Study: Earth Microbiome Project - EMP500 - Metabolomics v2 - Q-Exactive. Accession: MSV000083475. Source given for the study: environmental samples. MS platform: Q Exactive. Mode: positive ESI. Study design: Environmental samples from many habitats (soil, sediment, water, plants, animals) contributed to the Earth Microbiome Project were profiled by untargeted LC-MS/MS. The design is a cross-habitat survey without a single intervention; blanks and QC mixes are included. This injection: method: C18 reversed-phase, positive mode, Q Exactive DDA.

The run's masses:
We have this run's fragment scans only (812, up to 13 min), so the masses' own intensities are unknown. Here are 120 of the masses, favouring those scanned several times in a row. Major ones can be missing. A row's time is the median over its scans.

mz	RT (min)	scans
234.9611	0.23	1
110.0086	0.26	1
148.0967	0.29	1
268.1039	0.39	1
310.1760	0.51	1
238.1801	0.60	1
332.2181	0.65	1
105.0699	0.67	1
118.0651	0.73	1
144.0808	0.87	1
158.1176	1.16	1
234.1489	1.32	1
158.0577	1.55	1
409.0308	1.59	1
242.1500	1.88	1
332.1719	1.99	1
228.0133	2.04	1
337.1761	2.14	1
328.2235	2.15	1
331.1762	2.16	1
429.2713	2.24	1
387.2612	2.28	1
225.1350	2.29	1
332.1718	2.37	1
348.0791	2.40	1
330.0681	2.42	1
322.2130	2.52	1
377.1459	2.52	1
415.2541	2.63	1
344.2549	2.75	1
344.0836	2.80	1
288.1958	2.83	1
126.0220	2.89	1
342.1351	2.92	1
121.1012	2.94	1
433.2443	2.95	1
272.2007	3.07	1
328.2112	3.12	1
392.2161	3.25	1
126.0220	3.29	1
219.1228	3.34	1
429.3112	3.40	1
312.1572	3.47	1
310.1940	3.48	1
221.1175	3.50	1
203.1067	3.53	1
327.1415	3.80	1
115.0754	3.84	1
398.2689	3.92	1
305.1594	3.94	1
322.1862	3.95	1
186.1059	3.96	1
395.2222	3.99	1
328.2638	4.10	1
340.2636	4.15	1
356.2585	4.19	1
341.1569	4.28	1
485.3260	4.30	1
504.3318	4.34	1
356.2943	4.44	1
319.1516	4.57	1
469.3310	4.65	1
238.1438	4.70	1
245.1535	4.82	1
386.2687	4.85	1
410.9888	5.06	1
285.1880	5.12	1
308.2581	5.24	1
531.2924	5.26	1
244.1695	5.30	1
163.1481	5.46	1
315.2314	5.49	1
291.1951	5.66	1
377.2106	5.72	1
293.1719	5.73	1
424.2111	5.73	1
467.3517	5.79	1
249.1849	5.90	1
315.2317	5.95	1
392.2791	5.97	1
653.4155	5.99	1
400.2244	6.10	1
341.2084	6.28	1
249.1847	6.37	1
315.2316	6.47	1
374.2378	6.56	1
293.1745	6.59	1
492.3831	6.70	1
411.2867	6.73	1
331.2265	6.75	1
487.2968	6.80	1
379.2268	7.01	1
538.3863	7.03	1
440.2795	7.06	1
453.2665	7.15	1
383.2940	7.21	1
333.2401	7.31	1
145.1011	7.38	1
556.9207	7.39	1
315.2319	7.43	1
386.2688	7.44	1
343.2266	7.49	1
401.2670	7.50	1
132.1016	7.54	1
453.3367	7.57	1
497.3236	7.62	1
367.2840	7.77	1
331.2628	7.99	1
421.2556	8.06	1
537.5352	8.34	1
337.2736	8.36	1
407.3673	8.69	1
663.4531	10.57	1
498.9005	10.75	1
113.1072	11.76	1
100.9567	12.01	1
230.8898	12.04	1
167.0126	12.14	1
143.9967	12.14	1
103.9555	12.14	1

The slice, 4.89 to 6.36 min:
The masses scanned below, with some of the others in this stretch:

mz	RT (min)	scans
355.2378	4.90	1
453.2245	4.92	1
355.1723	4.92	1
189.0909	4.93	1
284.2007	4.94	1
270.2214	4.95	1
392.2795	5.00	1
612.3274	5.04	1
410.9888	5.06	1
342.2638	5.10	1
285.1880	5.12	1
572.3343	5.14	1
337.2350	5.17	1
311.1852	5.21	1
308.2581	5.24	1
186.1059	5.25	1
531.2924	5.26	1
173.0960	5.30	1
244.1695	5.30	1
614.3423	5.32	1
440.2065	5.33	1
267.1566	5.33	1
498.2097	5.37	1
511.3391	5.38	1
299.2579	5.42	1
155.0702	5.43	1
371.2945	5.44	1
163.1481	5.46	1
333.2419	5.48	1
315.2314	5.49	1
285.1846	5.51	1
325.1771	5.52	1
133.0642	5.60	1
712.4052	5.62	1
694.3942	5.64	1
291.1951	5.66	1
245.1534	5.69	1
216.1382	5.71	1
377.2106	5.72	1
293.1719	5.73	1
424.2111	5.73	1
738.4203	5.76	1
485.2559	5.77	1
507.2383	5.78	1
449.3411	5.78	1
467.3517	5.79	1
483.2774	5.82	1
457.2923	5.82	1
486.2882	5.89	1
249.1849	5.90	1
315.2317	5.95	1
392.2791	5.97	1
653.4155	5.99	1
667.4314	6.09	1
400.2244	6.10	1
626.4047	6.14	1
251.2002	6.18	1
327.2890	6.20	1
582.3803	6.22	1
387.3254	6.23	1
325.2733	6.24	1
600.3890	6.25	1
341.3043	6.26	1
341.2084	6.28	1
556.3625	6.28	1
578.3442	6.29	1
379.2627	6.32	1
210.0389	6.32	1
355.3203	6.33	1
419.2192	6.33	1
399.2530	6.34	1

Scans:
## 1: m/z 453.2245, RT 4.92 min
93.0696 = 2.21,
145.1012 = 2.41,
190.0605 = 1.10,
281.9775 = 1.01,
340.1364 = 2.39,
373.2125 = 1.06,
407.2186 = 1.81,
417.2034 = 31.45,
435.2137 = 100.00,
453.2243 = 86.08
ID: The ion is C25H34NaO6+. Another ion of the same compound would help confirm this. Confidence 0.91.
Annotated peaks:
- 453.2243 = precursor
- 435.2137 = C25H32NaO5+ (loss of H2O)

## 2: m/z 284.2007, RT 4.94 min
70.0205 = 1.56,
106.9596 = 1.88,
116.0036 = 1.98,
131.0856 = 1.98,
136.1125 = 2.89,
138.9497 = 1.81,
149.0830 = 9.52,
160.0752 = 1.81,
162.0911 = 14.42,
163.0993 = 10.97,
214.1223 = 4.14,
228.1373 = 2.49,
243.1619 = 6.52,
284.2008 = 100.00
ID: Tentative composition C19H26NO+. Confidence 0.83.
Annotated peaks:
- 284.2008 = precursor
- 243.1619 = C16H21NO+•
- 228.1373 = C15H18NO+ (loss of C4H8)
- 214.1223 = C14H16NO+ (loss of C5H10)
- 163.0993 = C10H13NO+•
- 162.0911 = C10H12NO+
- 160.0752 = C10H10NO+
- 149.0830 = C9H11NO+•
- 136.1125 = C9H14N+
- 131.0856 = C10H11+

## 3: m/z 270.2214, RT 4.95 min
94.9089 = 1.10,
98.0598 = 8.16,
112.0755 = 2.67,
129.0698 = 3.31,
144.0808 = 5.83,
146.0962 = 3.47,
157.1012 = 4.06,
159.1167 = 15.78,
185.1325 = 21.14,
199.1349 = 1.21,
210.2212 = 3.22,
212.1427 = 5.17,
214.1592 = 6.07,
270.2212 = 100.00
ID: Tentative composition C19H28N+. Confidence 0.86.
Annotated peaks:
- 270.2212 = precursor
- 214.1592 = C15H20N+ (loss of C4H8)
- 212.1427 = C15H18N+ (loss of C4H10)
- 185.1325 = C14H17+ (loss of C5H11N)
- 159.1167 = C12H15+
- 157.1012 = C12H13+
- 146.0962 = C10H12N+
- 144.0808 = C10H10N+
- 129.0698 = C10H9+

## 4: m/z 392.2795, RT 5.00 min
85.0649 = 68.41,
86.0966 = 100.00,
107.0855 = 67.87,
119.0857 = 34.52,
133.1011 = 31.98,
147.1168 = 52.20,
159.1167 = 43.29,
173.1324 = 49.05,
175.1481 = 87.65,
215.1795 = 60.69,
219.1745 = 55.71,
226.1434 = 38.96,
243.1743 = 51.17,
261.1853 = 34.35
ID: The ion is C23H38NO4+. Confidence 1.00.
Annotated peaks:
- 261.1853 = C17H25O2+
- 243.1743 = C17H23O+
- 226.1434 = C12H20NO3+
- 219.1745 = C15H23O+
- 215.1795 = C16H23+
- 175.1481 = C13H19+
- 173.1324 = C13H17+
- 159.1167 = C12H15+
- 147.1168 = C11H15+
- 133.1011 = C10H13+
- 119.0857 = C9H11+
- 107.0855 = C8H11+
- 86.0966 = C5H12N+
- 85.0649 = C5H9O+

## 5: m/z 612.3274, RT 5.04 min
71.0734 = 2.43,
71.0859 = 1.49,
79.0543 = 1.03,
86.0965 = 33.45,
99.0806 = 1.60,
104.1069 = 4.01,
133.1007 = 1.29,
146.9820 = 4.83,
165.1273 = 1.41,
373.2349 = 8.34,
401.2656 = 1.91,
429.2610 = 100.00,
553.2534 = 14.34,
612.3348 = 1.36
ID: Tentative composition C29H52NNaO9P+. A better scan would help confirm this. Confidence 0.71.
Annotated peaks:
- 553.2534 = C26H43NaO9P+ (loss of C3H9N)
- 146.9820 = C2H5NaO4P+
- 104.1069 = C5H14NO+
- 86.0965 = C5H12N+

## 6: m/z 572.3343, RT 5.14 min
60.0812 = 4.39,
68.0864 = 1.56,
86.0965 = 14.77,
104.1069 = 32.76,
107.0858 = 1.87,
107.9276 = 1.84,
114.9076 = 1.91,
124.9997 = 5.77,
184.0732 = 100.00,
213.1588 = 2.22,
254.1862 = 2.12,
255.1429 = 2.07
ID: Tentative composition C29H51NO8P+. Confidence 0.50.
Annotated peaks:
- 184.0732 = C5H15NO4P+
- 124.9997 = C2H6O4P+
- 104.1069 = C5H14NO+
- 86.0965 = C5H12N+
- 60.0812 = C3H10N+

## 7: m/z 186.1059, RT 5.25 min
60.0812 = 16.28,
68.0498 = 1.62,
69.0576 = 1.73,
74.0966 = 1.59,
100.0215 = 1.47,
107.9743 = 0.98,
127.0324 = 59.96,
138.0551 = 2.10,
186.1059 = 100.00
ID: The ion is C8H16N3S+. Possibly formed in the source. Confidence 1.00.
Annotated peaks:
- 186.1059 = precursor
- 127.0324 = C5H7N2S+ (loss of C3H9N)
- 60.0812 = C3H10N+

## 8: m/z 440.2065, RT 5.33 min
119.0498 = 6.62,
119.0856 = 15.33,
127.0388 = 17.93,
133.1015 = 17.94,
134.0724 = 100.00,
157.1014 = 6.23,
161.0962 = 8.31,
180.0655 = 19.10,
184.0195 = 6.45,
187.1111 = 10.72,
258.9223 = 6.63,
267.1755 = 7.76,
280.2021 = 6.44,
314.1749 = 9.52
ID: Tentative composition C25H30NO6+. Confidence 0.65.
Annotated peaks:
- 314.1749 = C19H24NO3+
- 187.1111 = C13H15O+
- 180.0655 = C9H10NO3+
- 161.0962 = C11H13O+
- 157.1014 = C12H13+
- 134.0724 = C9H10O+•
- 133.1015 = C10H13+
- 127.0388 = C6H7O3+
- 119.0856 = C9H11+
- 119.0498 = C8H7O+

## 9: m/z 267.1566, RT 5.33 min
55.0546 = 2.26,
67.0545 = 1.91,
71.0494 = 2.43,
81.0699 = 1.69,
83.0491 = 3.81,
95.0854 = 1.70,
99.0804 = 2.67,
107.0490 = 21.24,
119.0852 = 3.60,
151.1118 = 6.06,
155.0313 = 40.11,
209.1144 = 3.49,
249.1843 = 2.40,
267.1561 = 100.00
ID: Likely formula C13H24O4 ([M+Na]+, ion C13H24NaO4+). Confidence 0.91.
Annotated peaks:
- 267.1561 = precursor
- 209.1144 = C10H18NaO3+ (loss of C3H6O)
- 155.0313 = C5H8NaO4+
- 151.1118 = C10H15O+
- 119.0852 = C9H11+
- 107.0490 = C7H7O+
- 99.0804 = C6H11O+
- 95.0854 = C7H11+
- 83.0491 = C5H7O+
- 81.0699 = C6H9+
- 71.0494 = C4H7O+
- 67.0545 = C5H7+
- 55.0546 = C4H7+

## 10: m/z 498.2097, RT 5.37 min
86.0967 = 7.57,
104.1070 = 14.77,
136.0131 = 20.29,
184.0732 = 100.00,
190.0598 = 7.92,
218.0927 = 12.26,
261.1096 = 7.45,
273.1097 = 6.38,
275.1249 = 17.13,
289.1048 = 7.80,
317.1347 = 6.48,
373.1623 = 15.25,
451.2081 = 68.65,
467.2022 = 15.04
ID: By mass alone: 104.1070 C5H14NO+, 86.0967 C5H12N+.

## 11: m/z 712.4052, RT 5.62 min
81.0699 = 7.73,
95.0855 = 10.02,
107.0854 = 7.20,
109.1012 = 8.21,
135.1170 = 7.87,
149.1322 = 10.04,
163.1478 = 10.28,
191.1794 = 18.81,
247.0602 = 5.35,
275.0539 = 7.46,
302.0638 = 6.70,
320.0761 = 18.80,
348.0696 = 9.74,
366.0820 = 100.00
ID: By mass alone: 163.1478 C12H19+, 149.1322 C11H17+, 135.1170 C10H15+, 109.1012 C8H13+, 107.0854 C8H11+, 95.0855 C7H11+, 81.0699 C6H9+. Formula candidates: C40H58NO10+, score 0.45.

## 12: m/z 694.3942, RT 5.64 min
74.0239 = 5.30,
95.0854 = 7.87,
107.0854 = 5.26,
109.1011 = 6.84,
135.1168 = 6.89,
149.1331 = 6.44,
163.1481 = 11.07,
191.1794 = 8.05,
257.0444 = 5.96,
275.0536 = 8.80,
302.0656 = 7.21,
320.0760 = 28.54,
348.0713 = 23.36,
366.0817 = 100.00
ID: By mass alone: 163.1481 C12H19+, 149.1331 C11H17+, 135.1168 C10H15+, 109.1011 C8H13+, 107.0854 C8H11+, 95.0854 C7H11+, 74.0239 C2H4NO2+. Formula candidates: C40H56NO9+, score 0.45; C33H61NO12P+, score 0.09.

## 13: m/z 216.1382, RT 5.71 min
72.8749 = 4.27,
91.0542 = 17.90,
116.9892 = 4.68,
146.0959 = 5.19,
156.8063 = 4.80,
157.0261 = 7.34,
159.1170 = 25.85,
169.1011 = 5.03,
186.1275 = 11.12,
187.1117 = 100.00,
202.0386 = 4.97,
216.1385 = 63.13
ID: Likely formula C14H17NO ([M+H]+, ion C14H18NO+). Confidence 0.86.
Annotated peaks:
- 216.1385 = precursor
- 187.1117 = C13H15O+ (loss of CH3N)
- 186.1275 = C13H16N+ (loss of CH2O)
- 169.1011 = C13H13+ (loss of CH5NO)
- 159.1170 = C12H15+ (loss of C2H3NO)
- 146.0959 = C10H12N+ (loss of C4H6O)
- 91.0542 = C7H7+

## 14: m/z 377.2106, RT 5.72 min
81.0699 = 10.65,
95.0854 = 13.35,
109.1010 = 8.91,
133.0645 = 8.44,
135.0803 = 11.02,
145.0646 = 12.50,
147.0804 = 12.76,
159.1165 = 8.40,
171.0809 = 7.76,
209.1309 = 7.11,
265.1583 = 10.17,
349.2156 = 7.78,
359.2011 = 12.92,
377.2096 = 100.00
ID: Tentative composition C25H29O3+. Confidence 0.83.
Annotated peaks:
- 377.2096 = precursor
- 359.2011 = C25H27O2+ (loss of H2O)
- 349.2156 = C24H29O2+ (loss of CO)
- 265.1583 = C19H21O+
- 171.0809 = C12H11O+
- 159.1165 = C12H15+
- 147.0804 = C10H11O+
- 145.0646 = C10H9O+
- 135.0803 = C9H11O+
- 133.0645 = C9H9O+
- 109.1010 = C8H13+
- 95.0854 = C7H11+
- 81.0699 = C6H9+

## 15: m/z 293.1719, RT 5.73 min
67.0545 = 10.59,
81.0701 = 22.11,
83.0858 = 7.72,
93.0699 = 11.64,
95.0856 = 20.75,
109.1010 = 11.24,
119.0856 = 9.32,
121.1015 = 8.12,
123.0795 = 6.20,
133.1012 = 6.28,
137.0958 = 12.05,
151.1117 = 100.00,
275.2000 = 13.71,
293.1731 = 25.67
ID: The ion is C15H26NaO4+. Another ion of the same compound would help confirm this. Confidence 0.96.
Annotated peaks:
- 293.1731 = precursor
- 151.1117 = C10H15O+
- 137.0958 = C9H13O+
- 133.1012 = C10H13+
- 123.0795 = C8H11O+
- 121.1015 = C9H13+
- 119.0856 = C9H11+
- 109.1010 = C8H13+
- 95.0856 = C7H11+
- 93.0699 = C7H9+
- 83.0858 = C6H11+
- 81.0701 = C6H9+
- 67.0545 = C5H7+

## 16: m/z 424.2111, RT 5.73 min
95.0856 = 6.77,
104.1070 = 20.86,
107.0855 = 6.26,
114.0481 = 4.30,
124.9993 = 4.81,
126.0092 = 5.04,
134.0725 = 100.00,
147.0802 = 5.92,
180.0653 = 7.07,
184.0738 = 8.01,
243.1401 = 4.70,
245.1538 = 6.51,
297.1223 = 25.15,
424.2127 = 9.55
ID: By mass alone: 107.0855 C8H11+, 104.1070 C5H14NO+, 95.0856 C7H11+.

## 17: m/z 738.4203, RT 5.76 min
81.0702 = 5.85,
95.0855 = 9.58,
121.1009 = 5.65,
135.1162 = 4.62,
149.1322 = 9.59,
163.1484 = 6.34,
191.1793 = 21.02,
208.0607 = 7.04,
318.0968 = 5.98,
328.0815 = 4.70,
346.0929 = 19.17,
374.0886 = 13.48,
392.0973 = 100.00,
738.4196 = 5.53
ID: By mass alone: 163.1484 C12H19+, 149.1322 C11H17+, 121.1009 C9H13+, 95.0855 C7H11+, 81.0702 C6H9+. Formula candidates: C42H60NO10+, score 0.46.

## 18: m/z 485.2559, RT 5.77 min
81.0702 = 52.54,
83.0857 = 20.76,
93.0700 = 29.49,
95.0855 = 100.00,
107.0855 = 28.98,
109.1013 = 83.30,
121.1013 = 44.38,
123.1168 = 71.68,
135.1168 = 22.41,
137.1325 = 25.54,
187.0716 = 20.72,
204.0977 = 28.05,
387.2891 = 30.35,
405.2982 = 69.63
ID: Tentative composition C25H41O7S+. Another ion of the same compound would help confirm this. Confidence 0.78.
Annotated peaks:
- 405.2982 = C25H41O4+ (loss of SO3)
- 387.2891 = C25H39O3+ (loss of H2O4S)
- 137.1325 = C10H17+
- 135.1168 = C10H15+
- 123.1168 = C9H15+
- 121.1013 = C9H13+
- 109.1013 = C8H13+
- 107.0855 = C8H11+
- 95.0855 = C7H11+
- 93.0700 = C7H9+
- 83.0857 = C6H11+
- 81.0702 = C6H9+

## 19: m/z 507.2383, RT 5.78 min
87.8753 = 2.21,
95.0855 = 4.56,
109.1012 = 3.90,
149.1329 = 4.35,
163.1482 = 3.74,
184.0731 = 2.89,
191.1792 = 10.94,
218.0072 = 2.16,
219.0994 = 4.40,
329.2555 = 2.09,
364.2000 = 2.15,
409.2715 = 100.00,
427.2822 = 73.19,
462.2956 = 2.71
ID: Tentative composition C25H40NaO7S+. Confidence 0.79.
Annotated peaks:
- 427.2822 = C25H40NaO4+ (loss of SO3)
- 409.2715 = C25H38NaO3+ (loss of H2O4S)
- 219.0994 = C11H16NaO3+
- 191.1792 = C14H23+
- 149.1329 = C11H17+
- 95.0855 = C7H11+

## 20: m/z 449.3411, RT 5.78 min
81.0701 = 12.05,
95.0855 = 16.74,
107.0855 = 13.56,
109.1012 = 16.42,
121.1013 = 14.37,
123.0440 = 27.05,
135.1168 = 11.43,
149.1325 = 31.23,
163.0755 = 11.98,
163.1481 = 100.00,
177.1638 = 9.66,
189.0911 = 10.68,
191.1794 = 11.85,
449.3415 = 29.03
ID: Tentative composition C31H45O2+. Confidence 0.89. Likely class: Prenol lipids.
Annotated peaks:
- 449.3415 = precursor
- 191.1794 = C14H23+
- 189.0911 = C12H13O2+
- 177.1638 = C13H21+
- 163.1481 = C12H19+
- 163.0755 = C10H11O2+
- 149.1325 = C11H17+
- 135.1168 = C10H15+
- 123.0440 = C7H7O2+
- 121.1013 = C9H13+
- 109.1012 = C8H13+
- 107.0855 = C8H11+
- 95.0855 = C7H11+
- 81.0701 = C6H9+

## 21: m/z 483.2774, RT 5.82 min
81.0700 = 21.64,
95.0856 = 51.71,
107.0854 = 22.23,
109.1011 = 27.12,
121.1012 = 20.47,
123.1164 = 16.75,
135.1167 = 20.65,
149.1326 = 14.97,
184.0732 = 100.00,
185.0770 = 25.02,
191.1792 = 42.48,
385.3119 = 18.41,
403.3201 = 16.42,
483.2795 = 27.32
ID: Mass differences fit SO3 to 403.3201. By mass alone: 149.1326 C11H17+, 135.1167 C10H15+, 123.1164 C9H15+, 121.1012 C9H13+, 109.1011 C8H13+, 107.0854 C8H11+, 95.0856 C7H11+, 81.0700 C6H9+.

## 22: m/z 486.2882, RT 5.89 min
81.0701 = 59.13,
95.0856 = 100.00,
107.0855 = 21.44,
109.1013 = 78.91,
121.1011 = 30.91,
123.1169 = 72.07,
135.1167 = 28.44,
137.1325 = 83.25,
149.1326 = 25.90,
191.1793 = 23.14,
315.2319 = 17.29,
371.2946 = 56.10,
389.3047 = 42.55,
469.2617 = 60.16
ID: Likely formula C25H40O6S ([M+NH4]+, ion C25H44NO6S+). Confidence 0.99.
Annotated peaks:
- 469.2617 = C25H41O6S+ (loss of NH3)
- 389.3047 = C25H41O3+ (loss of H3NO3S)
- 315.2319 = C21H31O2+
- 191.1793 = C14H23+
- 149.1326 = C11H17+
- 137.1325 = C10H17+
- 135.1167 = C10H15+
- 123.1169 = C9H15+
- 121.1011 = C9H13+
- 109.1013 = C8H13+
- 107.0855 = C8H11+
- 95.0856 = C7H11+
- 81.0701 = C6H9+
Possible structures for C25H40O6S [M+NH4]+ (probability):
- 0.07 halisulfate 9, CC1CCC2C(=CCCC2(C)C)C1(C)CCC(CCCC1=CC(=O)OC1)COS(=O)(=O)O
- 0.05 CC1CCC2C(=CCCC2(C)C)C1(C)CCC(CCCC1=CCOC1=O)COS(=O)(=O)O
- 0.88 something else

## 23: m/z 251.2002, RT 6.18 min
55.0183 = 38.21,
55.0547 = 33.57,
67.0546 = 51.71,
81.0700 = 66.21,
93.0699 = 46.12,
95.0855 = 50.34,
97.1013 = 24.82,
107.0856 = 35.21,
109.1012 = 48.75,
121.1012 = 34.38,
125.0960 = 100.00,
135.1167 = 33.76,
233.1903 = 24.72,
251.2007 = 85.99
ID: The ion is C16H27O2+. Confidence 1.00.
Annotated peaks:
- 251.2007 = precursor
- 233.1903 = C16H25O+ (loss of H2O)
- 135.1167 = C10H15+
- 125.0960 = C8H13O+
- 121.1012 = C9H13+
- 109.1012 = C8H13+
- 107.0856 = C8H11+
- 97.1013 = C7H13+
- 95.0855 = C7H11+
- 93.0699 = C7H9+
- 81.0700 = C6H9+
- 67.0546 = C5H7+
- 55.0547 = C4H7+
- 55.0183 = C3H3O+

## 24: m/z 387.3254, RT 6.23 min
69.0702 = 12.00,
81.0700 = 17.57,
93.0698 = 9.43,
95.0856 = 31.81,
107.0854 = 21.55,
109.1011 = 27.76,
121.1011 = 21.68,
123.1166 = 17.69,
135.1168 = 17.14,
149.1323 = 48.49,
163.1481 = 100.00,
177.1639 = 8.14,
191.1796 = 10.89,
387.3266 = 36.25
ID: The ion is C26H43O2+. Confidence 0.99.
Annotated peaks:
- 387.3266 = precursor
- 191.1796 = C14H23+
- 177.1639 = C13H21+
- 163.1481 = C12H19+
- 149.1323 = C11H17+
- 135.1168 = C10H15+
- 123.1166 = C9H15+
- 121.1011 = C9H13+
- 109.1011 = C8H13+
- 107.0854 = C8H11+
- 95.0856 = C7H11+
- 93.0698 = C7H9+
- 81.0700 = C6H9+
- 69.0702 = C5H9+

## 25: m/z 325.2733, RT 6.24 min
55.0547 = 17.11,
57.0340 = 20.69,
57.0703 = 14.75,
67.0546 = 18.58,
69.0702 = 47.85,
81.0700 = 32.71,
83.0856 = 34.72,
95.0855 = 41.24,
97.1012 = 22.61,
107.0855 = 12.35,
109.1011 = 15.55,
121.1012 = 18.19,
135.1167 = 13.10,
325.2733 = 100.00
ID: Likely formula C20H38O4 ([M+H-H2O]+, ion C20H37O3+). Confidence 0.91. Likely class: Glycerolipids.
Annotated peaks:
- 325.2733 = precursor
- 135.1167 = C10H15+
- 121.1012 = C9H13+
- 109.1011 = C8H13+
- 107.0855 = C8H11+
- 97.1012 = C7H13+
- 95.0855 = C7H11+
- 83.0856 = C6H11+
- 81.0700 = C6H9+
- 69.0702 = C5H9+
- 67.0546 = C5H7+
- 57.0703 = C4H9+
- 57.0340 = C3H5O+
- 55.0547 = C4H7+

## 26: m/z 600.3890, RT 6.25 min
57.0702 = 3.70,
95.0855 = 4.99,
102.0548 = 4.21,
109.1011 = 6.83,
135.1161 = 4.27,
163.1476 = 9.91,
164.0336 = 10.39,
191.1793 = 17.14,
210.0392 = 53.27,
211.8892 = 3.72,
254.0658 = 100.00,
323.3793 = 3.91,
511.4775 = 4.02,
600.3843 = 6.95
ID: Formula candidates: C35H54NO7+, score 0.84. If C35H54NO7+: peaks explained: 254.0658 C11H12NO6+, 210.0392 C9H8NO5+, 191.1793 C14H23+, 164.0336 C8H6NO3+, 163.1476 C12H19+, 135.1161 C10H15+, 109.1011 C8H13+, 102.0548 C4H8NO2+, 95.0855 C7H11+.

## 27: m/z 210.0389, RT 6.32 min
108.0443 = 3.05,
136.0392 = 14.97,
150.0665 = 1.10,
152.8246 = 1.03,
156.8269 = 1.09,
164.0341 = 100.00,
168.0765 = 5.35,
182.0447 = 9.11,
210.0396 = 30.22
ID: Mass differences fit CH2O2 to 164.0341, C2H2O3 to 136.0392. Formula candidates: C9H8NO5+, score 0.77. Top candidate: [M+H]+ of C9H7NO5. If C9H8NO5+: fragment formulas: 182.0447 C8H8NO4+, 164.0341 C8H6NO3+, 136.0392 C7H6NO2+.

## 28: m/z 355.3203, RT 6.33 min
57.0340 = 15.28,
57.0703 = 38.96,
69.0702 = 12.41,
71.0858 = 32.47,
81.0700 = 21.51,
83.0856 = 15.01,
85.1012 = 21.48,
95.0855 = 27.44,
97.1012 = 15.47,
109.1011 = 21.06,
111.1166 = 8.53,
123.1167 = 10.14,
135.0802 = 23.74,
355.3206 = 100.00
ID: The ion is C22H43O3+. Confidence 1.00. Likely class: Glycerolipids.
Annotated peaks:
- 355.3206 = precursor
- 135.0802 = C9H11O+
- 123.1167 = C9H15+
- 111.1166 = C8H15+
- 109.1011 = C8H13+
- 97.1012 = C7H13+
- 95.0855 = C7H11+
- 85.1012 = C6H13+
- 83.0856 = C6H11+
- 81.0700 = C6H9+
- 71.0858 = C5H11+
- 69.0702 = C5H9+
- 57.0703 = C4H9+
- 57.0340 = C3H5O+

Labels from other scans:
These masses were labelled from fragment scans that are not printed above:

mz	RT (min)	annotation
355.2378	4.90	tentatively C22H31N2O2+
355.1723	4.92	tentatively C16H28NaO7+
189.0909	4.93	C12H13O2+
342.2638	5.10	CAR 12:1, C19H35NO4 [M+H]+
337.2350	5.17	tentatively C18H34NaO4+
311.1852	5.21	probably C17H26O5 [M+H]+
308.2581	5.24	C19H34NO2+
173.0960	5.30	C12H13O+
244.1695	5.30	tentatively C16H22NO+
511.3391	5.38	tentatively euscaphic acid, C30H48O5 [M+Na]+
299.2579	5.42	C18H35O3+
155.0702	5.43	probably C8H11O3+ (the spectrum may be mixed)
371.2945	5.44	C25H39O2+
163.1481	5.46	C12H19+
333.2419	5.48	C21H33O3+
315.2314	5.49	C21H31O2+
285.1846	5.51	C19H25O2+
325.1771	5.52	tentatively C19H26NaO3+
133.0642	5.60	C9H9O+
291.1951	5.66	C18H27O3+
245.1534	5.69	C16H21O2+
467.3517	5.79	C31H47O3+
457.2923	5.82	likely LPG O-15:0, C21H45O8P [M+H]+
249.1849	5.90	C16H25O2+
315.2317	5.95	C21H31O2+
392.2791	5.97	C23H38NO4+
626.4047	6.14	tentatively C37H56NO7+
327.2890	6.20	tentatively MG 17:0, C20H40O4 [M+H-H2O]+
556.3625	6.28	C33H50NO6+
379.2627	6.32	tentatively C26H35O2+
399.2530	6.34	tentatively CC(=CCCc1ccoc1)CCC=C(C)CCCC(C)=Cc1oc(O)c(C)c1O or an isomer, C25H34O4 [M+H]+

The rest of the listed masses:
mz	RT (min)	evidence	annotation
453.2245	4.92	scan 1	probably C25H34NaO6+
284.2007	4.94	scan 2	tentatively C19H26NO+
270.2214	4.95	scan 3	tentatively C19H28N+
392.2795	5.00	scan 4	C23H38NO4+
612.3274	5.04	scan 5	tentatively C29H52NNaO9P+
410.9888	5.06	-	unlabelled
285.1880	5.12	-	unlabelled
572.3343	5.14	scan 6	tentatively C29H51NO8P+
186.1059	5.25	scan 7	C8H16N3S+
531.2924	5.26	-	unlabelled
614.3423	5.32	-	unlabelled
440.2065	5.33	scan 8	tentatively C25H30NO6+
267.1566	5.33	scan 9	probably C13H24O4 [M+Na]+
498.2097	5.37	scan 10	unlabelled
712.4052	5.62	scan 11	unlabelled
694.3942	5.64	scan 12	unlabelled
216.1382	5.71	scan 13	probably C14H17NO [M+H]+
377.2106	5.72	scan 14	tentatively C25H29O3+
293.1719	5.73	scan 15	probably C15H26NaO4+
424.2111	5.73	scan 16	unlabelled
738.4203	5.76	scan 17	unlabelled
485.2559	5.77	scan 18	tentatively C25H41O7S+
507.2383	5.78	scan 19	tentatively C25H40NaO7S+
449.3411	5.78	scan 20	tentatively C31H45O2+
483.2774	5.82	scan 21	unlabelled
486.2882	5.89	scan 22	probably C25H40O6S [M+NH4]+
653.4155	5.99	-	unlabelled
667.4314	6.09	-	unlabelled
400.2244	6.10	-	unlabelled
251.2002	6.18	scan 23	C16H27O2+
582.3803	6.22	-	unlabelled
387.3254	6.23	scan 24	C26H43O2+
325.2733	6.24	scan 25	probably C20H38O4 [M+H-H2O]+
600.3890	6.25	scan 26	unlabelled
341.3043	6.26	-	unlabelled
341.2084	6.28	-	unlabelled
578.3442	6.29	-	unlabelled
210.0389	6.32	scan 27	unlabelled
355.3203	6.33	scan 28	C22H43O3+
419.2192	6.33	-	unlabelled